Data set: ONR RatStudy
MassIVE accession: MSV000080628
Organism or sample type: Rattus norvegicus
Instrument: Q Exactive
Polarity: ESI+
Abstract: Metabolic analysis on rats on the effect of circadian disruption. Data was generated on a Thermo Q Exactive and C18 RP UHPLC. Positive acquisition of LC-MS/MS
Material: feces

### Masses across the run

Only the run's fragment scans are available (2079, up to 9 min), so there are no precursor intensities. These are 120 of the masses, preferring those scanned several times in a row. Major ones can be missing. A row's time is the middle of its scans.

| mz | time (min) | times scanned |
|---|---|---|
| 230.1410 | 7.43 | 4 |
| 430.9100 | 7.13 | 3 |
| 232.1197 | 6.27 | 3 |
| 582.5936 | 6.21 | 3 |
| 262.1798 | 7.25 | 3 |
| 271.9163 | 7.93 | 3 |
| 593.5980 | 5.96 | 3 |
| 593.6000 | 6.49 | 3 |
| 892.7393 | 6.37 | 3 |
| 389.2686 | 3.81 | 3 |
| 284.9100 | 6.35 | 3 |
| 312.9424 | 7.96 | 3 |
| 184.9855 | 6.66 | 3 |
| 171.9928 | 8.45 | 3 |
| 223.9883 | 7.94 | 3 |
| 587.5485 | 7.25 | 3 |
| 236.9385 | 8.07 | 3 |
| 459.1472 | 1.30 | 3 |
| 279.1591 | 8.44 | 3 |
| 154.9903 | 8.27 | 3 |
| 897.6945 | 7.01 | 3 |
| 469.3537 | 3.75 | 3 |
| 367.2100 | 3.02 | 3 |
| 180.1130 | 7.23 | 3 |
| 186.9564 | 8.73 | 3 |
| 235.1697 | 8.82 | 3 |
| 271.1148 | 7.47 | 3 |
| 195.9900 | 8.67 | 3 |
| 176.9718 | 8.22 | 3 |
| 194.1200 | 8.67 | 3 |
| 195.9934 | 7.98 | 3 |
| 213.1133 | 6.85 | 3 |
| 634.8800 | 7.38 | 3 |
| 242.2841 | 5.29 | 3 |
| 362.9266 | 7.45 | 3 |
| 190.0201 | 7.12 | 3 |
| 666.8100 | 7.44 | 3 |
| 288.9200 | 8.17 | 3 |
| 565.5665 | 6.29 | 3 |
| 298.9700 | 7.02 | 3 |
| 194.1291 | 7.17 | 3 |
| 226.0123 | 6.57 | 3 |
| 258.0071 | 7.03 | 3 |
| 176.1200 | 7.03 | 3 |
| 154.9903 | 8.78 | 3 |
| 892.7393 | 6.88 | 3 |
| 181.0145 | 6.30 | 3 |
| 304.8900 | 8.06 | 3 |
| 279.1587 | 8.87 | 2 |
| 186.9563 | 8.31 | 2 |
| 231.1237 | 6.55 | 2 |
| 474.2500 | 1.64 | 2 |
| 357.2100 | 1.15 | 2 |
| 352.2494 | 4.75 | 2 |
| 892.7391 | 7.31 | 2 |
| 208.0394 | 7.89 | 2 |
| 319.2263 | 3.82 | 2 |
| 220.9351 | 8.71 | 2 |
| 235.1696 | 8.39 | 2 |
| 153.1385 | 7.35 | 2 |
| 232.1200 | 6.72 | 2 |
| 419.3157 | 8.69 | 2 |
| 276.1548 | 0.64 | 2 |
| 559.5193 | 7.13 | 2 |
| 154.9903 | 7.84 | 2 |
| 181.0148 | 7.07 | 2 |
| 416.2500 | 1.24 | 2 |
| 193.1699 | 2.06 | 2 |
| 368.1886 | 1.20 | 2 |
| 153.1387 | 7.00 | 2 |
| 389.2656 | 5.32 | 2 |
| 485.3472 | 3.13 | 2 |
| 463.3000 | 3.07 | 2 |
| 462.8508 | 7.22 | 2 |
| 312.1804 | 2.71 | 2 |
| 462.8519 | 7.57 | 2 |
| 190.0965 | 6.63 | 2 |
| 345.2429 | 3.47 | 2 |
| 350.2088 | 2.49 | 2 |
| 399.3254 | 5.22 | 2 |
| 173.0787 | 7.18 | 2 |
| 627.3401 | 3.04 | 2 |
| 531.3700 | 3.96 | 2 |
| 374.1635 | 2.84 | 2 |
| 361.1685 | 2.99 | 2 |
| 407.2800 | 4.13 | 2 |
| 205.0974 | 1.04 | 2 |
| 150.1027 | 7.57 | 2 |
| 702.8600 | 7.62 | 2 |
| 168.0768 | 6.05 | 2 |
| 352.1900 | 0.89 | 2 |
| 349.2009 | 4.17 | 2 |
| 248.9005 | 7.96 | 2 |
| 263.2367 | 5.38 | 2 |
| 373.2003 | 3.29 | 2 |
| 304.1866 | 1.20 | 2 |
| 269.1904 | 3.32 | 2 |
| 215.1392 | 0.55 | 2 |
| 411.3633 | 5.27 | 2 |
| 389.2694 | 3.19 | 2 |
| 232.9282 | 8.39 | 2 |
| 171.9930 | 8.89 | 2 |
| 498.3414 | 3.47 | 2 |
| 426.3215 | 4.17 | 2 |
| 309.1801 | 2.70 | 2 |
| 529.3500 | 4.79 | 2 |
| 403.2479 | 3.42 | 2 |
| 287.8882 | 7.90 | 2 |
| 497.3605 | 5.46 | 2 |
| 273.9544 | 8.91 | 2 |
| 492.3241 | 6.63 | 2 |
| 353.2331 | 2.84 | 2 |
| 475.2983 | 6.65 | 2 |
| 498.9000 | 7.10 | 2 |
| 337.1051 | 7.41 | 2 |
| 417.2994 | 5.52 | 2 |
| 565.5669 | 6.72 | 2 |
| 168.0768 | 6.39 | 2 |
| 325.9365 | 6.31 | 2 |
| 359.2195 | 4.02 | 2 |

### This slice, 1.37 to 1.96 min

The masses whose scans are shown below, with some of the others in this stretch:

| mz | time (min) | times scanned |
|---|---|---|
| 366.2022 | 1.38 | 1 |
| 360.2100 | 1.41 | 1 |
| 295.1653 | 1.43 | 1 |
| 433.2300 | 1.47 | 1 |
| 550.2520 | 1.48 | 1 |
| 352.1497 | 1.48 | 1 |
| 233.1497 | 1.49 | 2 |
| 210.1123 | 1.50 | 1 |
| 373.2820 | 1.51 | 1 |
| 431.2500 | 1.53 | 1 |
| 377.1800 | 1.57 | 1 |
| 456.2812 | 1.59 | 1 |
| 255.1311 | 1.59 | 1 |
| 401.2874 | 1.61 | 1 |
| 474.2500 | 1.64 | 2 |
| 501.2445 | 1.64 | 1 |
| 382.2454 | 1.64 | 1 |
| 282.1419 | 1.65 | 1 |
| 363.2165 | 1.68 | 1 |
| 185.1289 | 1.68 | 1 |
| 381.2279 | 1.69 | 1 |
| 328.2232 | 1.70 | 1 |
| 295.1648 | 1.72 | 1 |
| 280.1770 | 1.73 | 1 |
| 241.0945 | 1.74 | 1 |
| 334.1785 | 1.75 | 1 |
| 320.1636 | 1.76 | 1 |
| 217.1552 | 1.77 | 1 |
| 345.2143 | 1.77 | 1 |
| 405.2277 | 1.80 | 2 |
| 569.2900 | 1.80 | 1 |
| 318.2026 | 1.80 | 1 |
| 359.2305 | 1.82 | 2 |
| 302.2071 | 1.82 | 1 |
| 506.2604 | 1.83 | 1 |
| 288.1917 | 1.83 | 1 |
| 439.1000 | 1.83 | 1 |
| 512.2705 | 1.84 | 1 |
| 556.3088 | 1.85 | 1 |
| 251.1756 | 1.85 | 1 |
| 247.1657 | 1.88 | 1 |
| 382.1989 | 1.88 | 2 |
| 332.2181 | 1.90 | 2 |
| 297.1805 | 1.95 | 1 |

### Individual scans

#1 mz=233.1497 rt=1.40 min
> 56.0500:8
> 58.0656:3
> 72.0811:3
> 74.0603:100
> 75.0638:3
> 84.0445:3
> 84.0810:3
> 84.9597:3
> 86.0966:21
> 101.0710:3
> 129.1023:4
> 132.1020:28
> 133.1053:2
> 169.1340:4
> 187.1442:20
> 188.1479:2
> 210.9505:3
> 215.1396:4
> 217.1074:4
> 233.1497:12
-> Composition C10H21N2O4+; not identified further. Likely class: Carboxylic acids and derivatives.
Peak formulas, by exact mass: 56.0500 = C3H6N+ (C7H15NO4 lost); 74.0603 = C3H8NO+ (C7H13NO3 lost); 86.0966 = C5H12N+ (C5H9NO4 lost); 132.1020 = C6H14NO2+ (C4H7NO2 lost); 187.1442 = C9H19N2O2+ (CH2O2 lost); 215.1396 = C10H19N2O3+ (H2O lost); 233.1497 = precursor

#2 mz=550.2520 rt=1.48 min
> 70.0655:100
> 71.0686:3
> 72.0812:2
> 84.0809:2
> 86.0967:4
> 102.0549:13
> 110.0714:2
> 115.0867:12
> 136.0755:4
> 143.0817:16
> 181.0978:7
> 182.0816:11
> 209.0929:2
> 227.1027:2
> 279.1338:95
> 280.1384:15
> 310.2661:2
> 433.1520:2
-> Composition C25H36N5O9+; not identified further.
Peak formulas, by exact mass: 70.0655 = C4H8N+; 102.0549 = C4H8NO2+; 115.0867 = C5H11N2O+; 143.0817 = C6H11N2O2+; 181.0978 = C9H13N2O2+; 182.0816 = C9H12NO3+; 279.1338 = C14H19N2O4+

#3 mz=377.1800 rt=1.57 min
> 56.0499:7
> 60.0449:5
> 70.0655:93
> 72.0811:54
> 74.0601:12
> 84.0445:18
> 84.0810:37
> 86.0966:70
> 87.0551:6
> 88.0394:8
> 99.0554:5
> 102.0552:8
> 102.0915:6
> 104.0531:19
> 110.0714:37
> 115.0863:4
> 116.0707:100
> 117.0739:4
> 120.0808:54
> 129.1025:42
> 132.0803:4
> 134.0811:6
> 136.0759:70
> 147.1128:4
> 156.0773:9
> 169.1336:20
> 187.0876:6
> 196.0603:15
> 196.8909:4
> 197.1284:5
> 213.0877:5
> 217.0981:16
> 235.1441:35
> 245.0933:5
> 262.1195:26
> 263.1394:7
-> By mass alone: 134.0811 C5H12NO3+, 120.0808 C8H10N+, 116.0707 C5H10NO2+, 102.0552 C4H8NO2+, 99.0554 C4H7N2O+, 88.0394 C3H6NO2+, 87.0551 C3H7N2O+, 86.0966 C5H12N+, 84.0810 C5H10N+, 84.0445 C4H6NO+, 74.0601 C3H8NO+, 72.0811 C4H10N+, 70.0655 C4H8N+, 56.0499 C3H6N+.

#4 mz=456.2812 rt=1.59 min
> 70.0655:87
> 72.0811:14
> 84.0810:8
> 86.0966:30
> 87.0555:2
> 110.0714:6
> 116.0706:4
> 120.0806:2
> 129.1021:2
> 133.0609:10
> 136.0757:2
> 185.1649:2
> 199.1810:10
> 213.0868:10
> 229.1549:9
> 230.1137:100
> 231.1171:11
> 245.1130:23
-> Composition C21H38N5O6+; not identified further. Likely class: Polypeptides.
Peak formulas, by exact mass: 70.0655 = C4H8N+; 72.0811 = C4H10N+; 84.0810 = C5H10N+; 86.0966 = C5H12N+; 110.0714 = C5H8N3+; 116.0706 = C5H10NO2+; 133.0609 = C4H9N2O3+; 199.1810 = C11H23N2O+; 213.0868 = C9H13N2O4+; 229.1549 = C11H21N2O3+; 230.1137 = C9H16N3O4+; 245.1130 = C10H17N2O5+

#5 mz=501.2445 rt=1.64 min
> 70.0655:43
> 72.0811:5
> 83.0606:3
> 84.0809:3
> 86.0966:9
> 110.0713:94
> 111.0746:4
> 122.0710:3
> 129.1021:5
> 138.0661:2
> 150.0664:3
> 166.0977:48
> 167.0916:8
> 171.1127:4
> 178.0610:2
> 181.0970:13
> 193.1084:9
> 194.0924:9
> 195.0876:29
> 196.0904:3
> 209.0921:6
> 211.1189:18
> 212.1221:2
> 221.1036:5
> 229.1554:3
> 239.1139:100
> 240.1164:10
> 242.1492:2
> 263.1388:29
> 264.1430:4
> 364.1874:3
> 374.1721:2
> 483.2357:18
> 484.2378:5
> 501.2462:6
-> Ion C24H33N6O6+, likely [M+H]+ of C24H32N6O6; structure open. Likely class: Polypeptides.
Possible structures for C24H32N6O6 [M+H]+ (probability): CC(O)C(NC(=O)C(N)Cc1cnc[nH]1)C(=O)N1CCCC1C(=O)NC(Cc1ccccc1)C(=O)O (in silico), p=0.21; something else, p=0.79
Peak formulas, by exact mass: 70.0655 = C4H8N+; 72.0811 = C4H10N+; 86.0966 = C5H12N+; 110.0713 = C5H8N3+; 129.1021 = C6H13N2O+; 166.0977 = C8H12N3O+; 167.0916 = C6H15O5+; 181.0970 = C9H13N2O2+; 194.0924 = C9H12N3O2+; 209.0921 = C10H13N2O3+; 221.1036 = C10H13N4O2+; 239.1139 = C10H15N4O3+; 263.1388 = C14H19N2O3+; 483.2357 = C24H31N6O5+ (H2O lost); 501.2462 = precursor

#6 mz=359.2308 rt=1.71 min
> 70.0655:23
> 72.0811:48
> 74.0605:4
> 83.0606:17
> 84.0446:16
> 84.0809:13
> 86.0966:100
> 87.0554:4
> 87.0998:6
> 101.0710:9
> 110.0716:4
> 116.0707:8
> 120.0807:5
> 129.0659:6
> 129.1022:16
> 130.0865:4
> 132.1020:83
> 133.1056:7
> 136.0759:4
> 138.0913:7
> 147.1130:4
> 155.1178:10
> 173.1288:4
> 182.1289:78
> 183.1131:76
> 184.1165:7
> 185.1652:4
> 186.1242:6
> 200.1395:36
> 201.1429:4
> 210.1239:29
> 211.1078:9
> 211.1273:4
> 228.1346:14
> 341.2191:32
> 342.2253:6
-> Ion C16H31N4O5+, likely [M+H]+ of C16H30N4O5; structure open.
Possible structures for C16H30N4O5 [M+H]+ (probability): Gln-Val-Leu, CC(C)CC(NC(=O)C(NC(=O)C(N)CCC(N)=O)C(C)C)C(=O)O, p=0.16; something else, p=0.84
Peak formulas, by exact mass: 70.0655 = C4H8N+; 72.0811 = C4H10N+; 74.0605 = C3H8NO+; 83.0606 = C4H7N2+; 84.0446 = C4H6NO+; 84.0809 = C5H10N+; 86.0966 = C5H12N+; 87.0554 = C3H7N2O+; 101.0710 = C4H9N2O+; 110.0716 = C5H8N3+; 116.0707 = C5H10NO2+; 120.0807 = C8H10N+; 129.0659 = C5H9N2O2+; 129.1022 = C6H13N2O+; 130.0865 = C6H12NO2+; 132.1020 = C6H14NO2+; 138.0913 = C8H12NO+; 147.1130 = C6H15N2O2+; 155.1178 = C8H15N2O+; 182.1289 = C9H16N3O+ (C7H15NO4 lost); 183.1131 = C9H15N2O2+ (C7H16N2O3 lost); 186.1242 = C8H16N3O2+ (C8H15NO3 lost); 200.1395 = C9H18N3O2+ (C7H13NO3 lost); 210.1239 = C10H16N3O2+ (C6H15NO3 lost); 211.1078 = C10H15N2O3+ (C6H16N2O2 lost); 228.1346 = C10H18N3O3+ (C6H13NO2 lost); 341.2191 = C16H29N4O4+ (H2O lost)

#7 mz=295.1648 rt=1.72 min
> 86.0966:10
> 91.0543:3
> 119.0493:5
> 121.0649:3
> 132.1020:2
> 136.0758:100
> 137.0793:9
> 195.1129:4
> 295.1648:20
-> H-Tyr-Leu-OH, C15H22N2O4, [M+H]+, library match (level 2). SMILES CC(C)CC(NC(=O)C(N)Cc1ccc(O)cc1)C(=O)O Alternative with the same formula: H-Tyr-Ile-OH (CCC(C)C(NC(=O)C(N)Cc1ccc(O)cc1)C(=O)O). (Carboxylic acids and derivatives).
Peak formulas, by exact mass: 86.0966 = C5H12N+; 91.0543 = C7H7+; 119.0493 = C8H7O+ (C7H16N2O3 lost); 121.0649 = C8H9O+ (C7H14N2O3 lost); 132.1020 = C6H14NO2+ (C9H9NO2 lost); 136.0758 = C8H10NO+ (C7H13NO3 lost); 295.1648 = precursor

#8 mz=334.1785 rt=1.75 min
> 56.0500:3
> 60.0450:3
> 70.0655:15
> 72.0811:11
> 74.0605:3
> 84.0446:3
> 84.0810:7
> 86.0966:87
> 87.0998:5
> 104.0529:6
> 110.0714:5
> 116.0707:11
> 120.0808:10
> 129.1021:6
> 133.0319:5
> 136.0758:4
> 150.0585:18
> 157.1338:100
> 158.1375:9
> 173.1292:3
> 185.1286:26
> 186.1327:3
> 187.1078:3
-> Ion C14H28N3O4S+, likely [M+H]+ of C14H27N3O4S; structure open.
Peak formulas, by exact mass: 70.0655 = C4H8N+; 72.0811 = C4H10N+; 84.0810 = C5H10N+; 86.0966 = C5H12N+; 104.0529 = C4H10NS+; 110.0714 = C5H8N3+; 116.0707 = C5H10NO2+; 120.0808 = C8H10N+; 129.1021 = C6H13N2O+; 133.0319 = C5H9O2S+; 136.0758 = C8H10NO+; 150.0585 = C5H12NO2S+ (C9H16N2O2 lost); 157.1338 = C8H17N2O+ (C6H11NO3S lost); 185.1286 = C9H17N2O2+ (C5H11NO2S lost)

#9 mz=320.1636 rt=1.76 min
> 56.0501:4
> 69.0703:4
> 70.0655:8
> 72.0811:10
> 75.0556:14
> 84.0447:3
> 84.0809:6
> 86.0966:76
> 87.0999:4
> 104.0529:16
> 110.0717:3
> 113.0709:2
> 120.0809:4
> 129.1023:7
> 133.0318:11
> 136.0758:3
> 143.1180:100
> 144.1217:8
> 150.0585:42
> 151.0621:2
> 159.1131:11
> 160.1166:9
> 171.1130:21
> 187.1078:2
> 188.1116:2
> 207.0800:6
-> Ion C13H26N3O4S+, likely [M+H]+ of C13H25N3O4S; structure open.
Possible structures for C13H25N3O4S [M+H]+ (probability): Gly-Ile-Met, CCC(C)C(NC(=O)CN)C(=O)NC(CCSC)C(=O)O, p=0.18; something else, p=0.82
Peak formulas, by exact mass: 56.0501 = C3H6N+; 69.0703 = C5H9+; 70.0655 = C4H8N+; 72.0811 = C4H10N+; 75.0556 = C2H7N2O+; 84.0809 = C5H10N+; 86.0966 = C5H12N+; 104.0529 = C4H10NS+; 129.1023 = C6H13N2O+ (C7H13NO3S lost); 133.0318 = C5H9O2S+ (C8H17N3O2 lost); 143.1180 = C7H15N2O+ (C6H11NO3S lost); 150.0585 = C5H12NO2S+ (C8H14N2O2 lost); 159.1131 = C7H15N2O2+ (C6H11NO2S lost); 171.1130 = C8H15N2O2+ (C5H11NO2S lost); 207.0800 = C7H15N2O3S+ (C6H11NO lost)

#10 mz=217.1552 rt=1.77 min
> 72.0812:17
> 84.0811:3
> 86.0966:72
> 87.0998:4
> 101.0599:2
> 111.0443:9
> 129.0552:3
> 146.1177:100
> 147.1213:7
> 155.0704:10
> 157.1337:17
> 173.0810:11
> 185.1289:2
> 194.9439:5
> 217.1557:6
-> Ion C10H21N2O3+, likely [M+H]+ of C10H20N2O3; structure open. Likely class: Carboxylic acids and derivatives.
Peak formulas, by exact mass: 72.0812 = C4H10N+ (C6H11NO3 lost); 86.0966 = C5H12N+ (C5H9NO3 lost); 111.0443 = C6H7O2+; 146.1177 = C7H16NO2+ (C3H5NO lost); 157.1337 = C8H17N2O+ (C2H4O2 lost); 217.1557 = precursor

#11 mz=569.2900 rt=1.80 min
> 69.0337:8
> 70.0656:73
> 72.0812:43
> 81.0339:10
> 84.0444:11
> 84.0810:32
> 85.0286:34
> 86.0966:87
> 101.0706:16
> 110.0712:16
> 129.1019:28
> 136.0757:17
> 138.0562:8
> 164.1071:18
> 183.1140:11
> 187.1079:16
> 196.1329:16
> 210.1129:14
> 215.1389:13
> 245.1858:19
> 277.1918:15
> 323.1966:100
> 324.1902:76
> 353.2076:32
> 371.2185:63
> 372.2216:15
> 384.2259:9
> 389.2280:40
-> Composition C23H42N6NaO9+; not identified further. This ion alone may not settle the call.
Peak formulas, by exact mass: 69.0337 = C4H5O+; 70.0656 = C4H8N+; 72.0812 = C4H10N+; 81.0339 = C5H5O+; 84.0444 = C4H6NO+; 84.0810 = C5H10N+; 85.0286 = C4H5O2+; 86.0966 = C5H12N+; 101.0706 = C4H9N2O+; 110.0712 = C5H8N3+; 129.1019 = C6H13N2O+; 136.0757 = C8H10NO+; 164.1071 = C10H14NO+; 187.1079 = C8H15N2O3+; 196.1329 = C11H18NO2+; 210.1129 = C11H16NO3+; 215.1389 = C10H19N2O3+; 245.1858 = C12H25N2O3+

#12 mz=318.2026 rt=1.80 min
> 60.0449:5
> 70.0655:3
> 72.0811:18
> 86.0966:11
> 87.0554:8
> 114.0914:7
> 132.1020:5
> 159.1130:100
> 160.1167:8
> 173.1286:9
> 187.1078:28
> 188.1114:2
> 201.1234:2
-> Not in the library, but it fragments like ValylIsoleucine (CCC(C)C(NC(=O)C(N)C(C)C)C(=O)O) offset by +87.0320 = +C3H5NO2. 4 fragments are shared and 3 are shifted. Ion C14H28N3O5+, neutral C14H27N3O5. The link is tentative.
Peak formulas, by exact mass: 70.0655 = C4H8N+; 72.0811 = C4H10N+; 86.0966 = C5H12N+; 132.1020 = C6H14NO2+ (C8H14N2O3 lost); 159.1130 = C7H15N2O2+ (C7H13NO3 lost); 173.1286 = C8H17N2O2+ (C6H11NO3 lost)

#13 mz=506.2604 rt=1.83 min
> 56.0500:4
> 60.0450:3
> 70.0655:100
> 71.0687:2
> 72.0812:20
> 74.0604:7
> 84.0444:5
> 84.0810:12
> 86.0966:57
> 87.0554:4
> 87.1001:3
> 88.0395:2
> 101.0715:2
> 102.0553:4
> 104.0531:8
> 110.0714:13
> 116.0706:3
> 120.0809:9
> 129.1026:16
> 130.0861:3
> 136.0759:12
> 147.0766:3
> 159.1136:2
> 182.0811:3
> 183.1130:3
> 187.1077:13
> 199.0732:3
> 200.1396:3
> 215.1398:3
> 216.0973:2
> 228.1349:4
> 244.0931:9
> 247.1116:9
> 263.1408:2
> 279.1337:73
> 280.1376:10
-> Ion C24H36N5O7+, likely [M+H]+ of C24H35N5O7; structure open.
Peak formulas, by exact mass: 70.0655 = C4H8N+; 72.0812 = C4H10N+; 74.0604 = C3H8NO+; 84.0444 = C4H6NO+; 84.0810 = C5H10N+; 86.0966 = C5H12N+; 87.0554 = C3H7N2O+; 102.0553 = C4H8NO2+; 110.0714 = C5H8N3+; 120.0809 = C8H10N+; 129.1026 = C6H13N2O+; 136.0759 = C8H10NO+; 187.1077 = C8H15N2O3+; 228.1349 = C10H18N3O3+; 244.0931 = C9H14N3O5+; 247.1116 = C18H15O+; 279.1337 = C14H19N2O4+

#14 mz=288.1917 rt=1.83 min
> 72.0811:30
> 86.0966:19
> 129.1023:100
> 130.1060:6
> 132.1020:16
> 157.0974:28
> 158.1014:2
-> Ion C13H26N3O4+, likely [M+H]+ of C13H25N3O4; structure open. Likely class: Carboxylic acids and derivatives.
Possible structures for C13H25N3O4 [M+H]+ (probability): Gly-Val-Leu, CC(C)CC(NC(=O)C(NC(=O)CN)C(C)C)C(=O)O, p=0.32; Gly-Val-Ile, CCC(C)C(NC(=O)C(NC(=O)CN)C(C)C)C(=O)O, p=0.07; something else, p=0.61
Peak formulas, by exact mass: 72.0811 = C4H10N+; 86.0966 = C5H12N+; 129.1023 = C6H13N2O+ (C7H13NO3 lost); 132.1020 = C6H14NO2+ (C7H12N2O2 lost); 157.0974 = C7H13N2O2+ (C6H13NO2 lost)

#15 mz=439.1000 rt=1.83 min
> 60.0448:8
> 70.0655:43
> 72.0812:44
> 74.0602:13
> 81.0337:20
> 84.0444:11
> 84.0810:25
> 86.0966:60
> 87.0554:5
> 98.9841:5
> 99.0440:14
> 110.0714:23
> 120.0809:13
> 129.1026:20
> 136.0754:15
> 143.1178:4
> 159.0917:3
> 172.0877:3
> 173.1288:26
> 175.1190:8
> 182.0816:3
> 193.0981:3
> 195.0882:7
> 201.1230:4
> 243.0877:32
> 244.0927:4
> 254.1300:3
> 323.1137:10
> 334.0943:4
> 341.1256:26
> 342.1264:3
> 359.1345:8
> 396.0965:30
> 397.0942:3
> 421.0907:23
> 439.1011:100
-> Ion C17H20N4O8P+, likely [M+H]+ of C17H19N4O8P; structure open. Likely class: Pteridines and derivatives.
Possible structures for C17H19N4O8P [M+H]+ (probability): Cc1cc2nc3c(O)nc(=O)nc-3n(CC(O)C(O)C3COP(=O)(O)O3)c2cc1C, p=0.14; Cc1cc2nc3c(=O)[nH]c(=O)nc-3n(CC(O)C3OP(=O)(O)OCC3O)c2cc1C (in silico), p=0.03; something else, p=0.83
Peak formulas, by exact mass: 60.0448 = C2H6NO+; 70.0655 = C4H8N+; 72.0812 = C4H10N+; 74.0602 = C3H8NO+; 81.0337 = C5H5O+; 84.0444 = C4H6NO+; 84.0810 = C5H10N+; 86.0966 = C5H12N+; 87.0554 = C3H7N2O+; 98.9841 = H4O4P+; 99.0440 = C5H7O2+; 110.0714 = C5H8N3+; 120.0809 = C8H10N+; 129.1026 = C6H13N2O+; 136.0754 = C8H10NO+; 143.1178 = C7H15N2O+; 159.0917 = C10H11N2+; 182.0816 = C9H12NO3+; 195.0882 = C8H11N4O2+; 254.1300 = C15H16N3O+ (C2H4NO7P lost); 341.1256 = C17H17N4O4+ (H3PO4 lost); 359.1345 = C17H19N4O5+ (HPO3 lost); 396.0965 = C16H19N3O7P+ (HNCO lost); 421.0907 = C17H18N4O7P+ (H2O lost); 439.1011 = precursor

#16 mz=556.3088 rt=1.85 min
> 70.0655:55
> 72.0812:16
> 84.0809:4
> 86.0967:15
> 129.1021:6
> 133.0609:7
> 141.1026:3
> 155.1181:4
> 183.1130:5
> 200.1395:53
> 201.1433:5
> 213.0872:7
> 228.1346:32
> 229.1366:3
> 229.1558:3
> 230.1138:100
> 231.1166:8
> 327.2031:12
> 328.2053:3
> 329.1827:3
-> Ion C24H42N7O8+, likely [M+H]+ of C24H41N7O8; structure open.
Possible structures for C24H41N7O8 [M+H]+ (probability): CCC(C)C(NC(=O)C(N)CC(N)=O)C(=O)NC(C(=O)N1CCCC1C(=O)NC(CC(N)=O)C(=O)O)C(C)C (in silico), p=0.12; CC(C)CC(NC(=O)C(N)CC(N)=O)C(=O)NC(C(=O)N1CCCC1C(=O)NC(CC(N)=O)C(=O)O)C(C)C (in silico), p=0.03; something else, p=0.85
Peak formulas, by exact mass: 70.0655 = C4H8N+; 72.0812 = C4H10N+; 86.0967 = C5H12N+; 129.1021 = C6H13N2O+; 133.0609 = C4H9N2O3+; 183.1130 = C9H15N2O2+; 200.1395 = C9H18N3O2+; 228.1346 = C10H18N3O3+

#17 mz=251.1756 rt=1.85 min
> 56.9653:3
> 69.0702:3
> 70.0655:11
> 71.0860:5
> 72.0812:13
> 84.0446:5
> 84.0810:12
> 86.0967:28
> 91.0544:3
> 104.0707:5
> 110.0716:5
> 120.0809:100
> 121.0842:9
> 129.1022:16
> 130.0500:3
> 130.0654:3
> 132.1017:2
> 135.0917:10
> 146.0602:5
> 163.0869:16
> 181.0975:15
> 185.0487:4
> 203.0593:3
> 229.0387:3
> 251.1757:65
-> Composition C14H23N2O2+; not identified further. Likely class: Carboxylic acids and derivatives.
Peak formulas, by exact mass: 70.0655 = C4H8N+ (C10H15NO2 lost); 71.0860 = C5H11+ (C9H12N2O2 lost); 72.0812 = C4H10N+ (C10H13NO2 lost); 84.0446 = C4H6NO+ (C10H17NO lost); 84.0810 = C5H10N+ (C9H13NO2 lost); 86.0967 = C5H12N+ (C9H11NO2 lost); 104.0707 = C4H10NO2+ (C10H13N lost); 120.0809 = C8H10N+ (C6H13NO2 lost); 129.1022 = C6H13N2O+ (C8H10O lost); 135.0917 = C8H11N2+ (C6H12O2 lost); 163.0869 = C9H11N2O+ (C5H12O lost); 181.0975 = C9H13N2O2+ (C5H10 lost); 251.1757 = precursor

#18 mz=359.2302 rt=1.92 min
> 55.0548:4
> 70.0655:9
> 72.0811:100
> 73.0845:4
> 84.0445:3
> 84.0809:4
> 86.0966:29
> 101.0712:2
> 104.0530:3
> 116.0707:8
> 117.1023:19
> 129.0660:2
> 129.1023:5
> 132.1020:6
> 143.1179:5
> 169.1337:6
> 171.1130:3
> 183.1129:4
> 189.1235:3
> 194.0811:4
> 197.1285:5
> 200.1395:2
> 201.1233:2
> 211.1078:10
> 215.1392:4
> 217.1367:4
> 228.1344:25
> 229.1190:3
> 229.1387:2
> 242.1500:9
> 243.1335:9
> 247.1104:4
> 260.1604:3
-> Ion C16H31N4O5+, likely [M+H]+ of C16H30N4O5; structure open.
Peak formulas, by exact mass: 70.0655 = C4H8N+; 72.0811 = C4H10N+; 86.0966 = C5H12N+; 116.0707 = C5H10NO2+; 117.1023 = C5H13N2O+; 129.1023 = C6H13N2O+; 132.1020 = C6H14NO2+; 143.1179 = C7H15N2O+; 169.1337 = C9H17N2O+ (C7H14N2O4 lost); 194.0811 = C10H12NO3+; 197.1285 = C10H17N2O2+ (C6H14N2O3 lost); 211.1078 = C10H15N2O3+ (C6H16N2O2 lost); 215.1392 = C10H19N2O3+ (C6H12N2O2 lost); 228.1344 = C10H18N3O3+ (C6H13NO2 lost); 242.1500 = C11H20N3O3+ (C5H11NO2 lost); 243.1335 = C11H19N2O4+ (C5H12N2O lost)

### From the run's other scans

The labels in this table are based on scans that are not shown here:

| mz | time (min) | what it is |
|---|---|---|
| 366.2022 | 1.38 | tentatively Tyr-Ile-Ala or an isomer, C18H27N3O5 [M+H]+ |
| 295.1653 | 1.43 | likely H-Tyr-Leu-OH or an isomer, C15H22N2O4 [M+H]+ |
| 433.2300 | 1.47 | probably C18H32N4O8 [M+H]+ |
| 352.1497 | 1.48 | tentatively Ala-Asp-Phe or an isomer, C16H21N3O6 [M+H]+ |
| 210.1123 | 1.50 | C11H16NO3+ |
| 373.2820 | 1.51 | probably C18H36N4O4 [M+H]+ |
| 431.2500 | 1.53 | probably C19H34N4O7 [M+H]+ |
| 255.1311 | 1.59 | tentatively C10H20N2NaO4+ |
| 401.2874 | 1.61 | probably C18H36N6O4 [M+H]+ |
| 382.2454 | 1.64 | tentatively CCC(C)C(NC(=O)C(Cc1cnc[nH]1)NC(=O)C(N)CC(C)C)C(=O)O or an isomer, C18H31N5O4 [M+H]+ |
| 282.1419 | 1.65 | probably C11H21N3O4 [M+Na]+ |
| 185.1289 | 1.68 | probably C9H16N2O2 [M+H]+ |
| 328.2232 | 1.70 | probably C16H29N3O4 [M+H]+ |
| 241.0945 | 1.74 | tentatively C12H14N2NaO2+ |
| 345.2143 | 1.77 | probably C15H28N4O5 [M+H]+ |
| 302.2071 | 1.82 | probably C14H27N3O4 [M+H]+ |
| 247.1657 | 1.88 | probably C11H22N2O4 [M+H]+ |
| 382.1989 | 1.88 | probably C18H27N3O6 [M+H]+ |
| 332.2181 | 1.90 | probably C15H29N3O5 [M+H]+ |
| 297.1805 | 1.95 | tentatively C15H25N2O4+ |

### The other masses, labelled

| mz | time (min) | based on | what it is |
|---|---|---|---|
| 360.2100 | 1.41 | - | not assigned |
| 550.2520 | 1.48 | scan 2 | C25H36N5O9+ |
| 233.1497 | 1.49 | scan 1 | C10H21N2O4+ |
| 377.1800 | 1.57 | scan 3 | not assigned |
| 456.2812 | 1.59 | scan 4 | C21H38N5O6+ |
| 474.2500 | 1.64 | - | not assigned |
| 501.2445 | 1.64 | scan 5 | probably C24H32N6O6 [M+H]+ |
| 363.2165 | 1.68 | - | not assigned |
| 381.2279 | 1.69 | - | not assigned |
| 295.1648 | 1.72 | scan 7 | putatively H-Tyr-Leu-OH or an isomer, C15H22N2O4 [M+H]+ |
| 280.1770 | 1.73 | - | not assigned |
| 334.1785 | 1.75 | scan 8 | probably C14H27N3O4S [M+H]+ |
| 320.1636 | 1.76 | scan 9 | probably C13H25N3O4S [M+H]+ |
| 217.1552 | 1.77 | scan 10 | probably C10H20N2O3 [M+H]+ |
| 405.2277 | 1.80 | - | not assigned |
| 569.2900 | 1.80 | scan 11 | probably C23H42N6NaO9+ |
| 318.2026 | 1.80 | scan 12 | C14H28N3O5+ |
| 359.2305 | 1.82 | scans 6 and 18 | probably C16H30N4O5 [M+H]+ |
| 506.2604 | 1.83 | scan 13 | probably C24H35N5O7 [M+H]+ |
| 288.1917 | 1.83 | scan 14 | probably C13H25N3O4 [M+H]+ |
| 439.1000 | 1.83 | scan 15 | probably C17H19N4O8P [M+H]+ |
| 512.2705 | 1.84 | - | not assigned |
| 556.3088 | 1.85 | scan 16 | probably C24H41N7O8 [M+H]+ |
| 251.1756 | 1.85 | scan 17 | C14H23N2O2+ |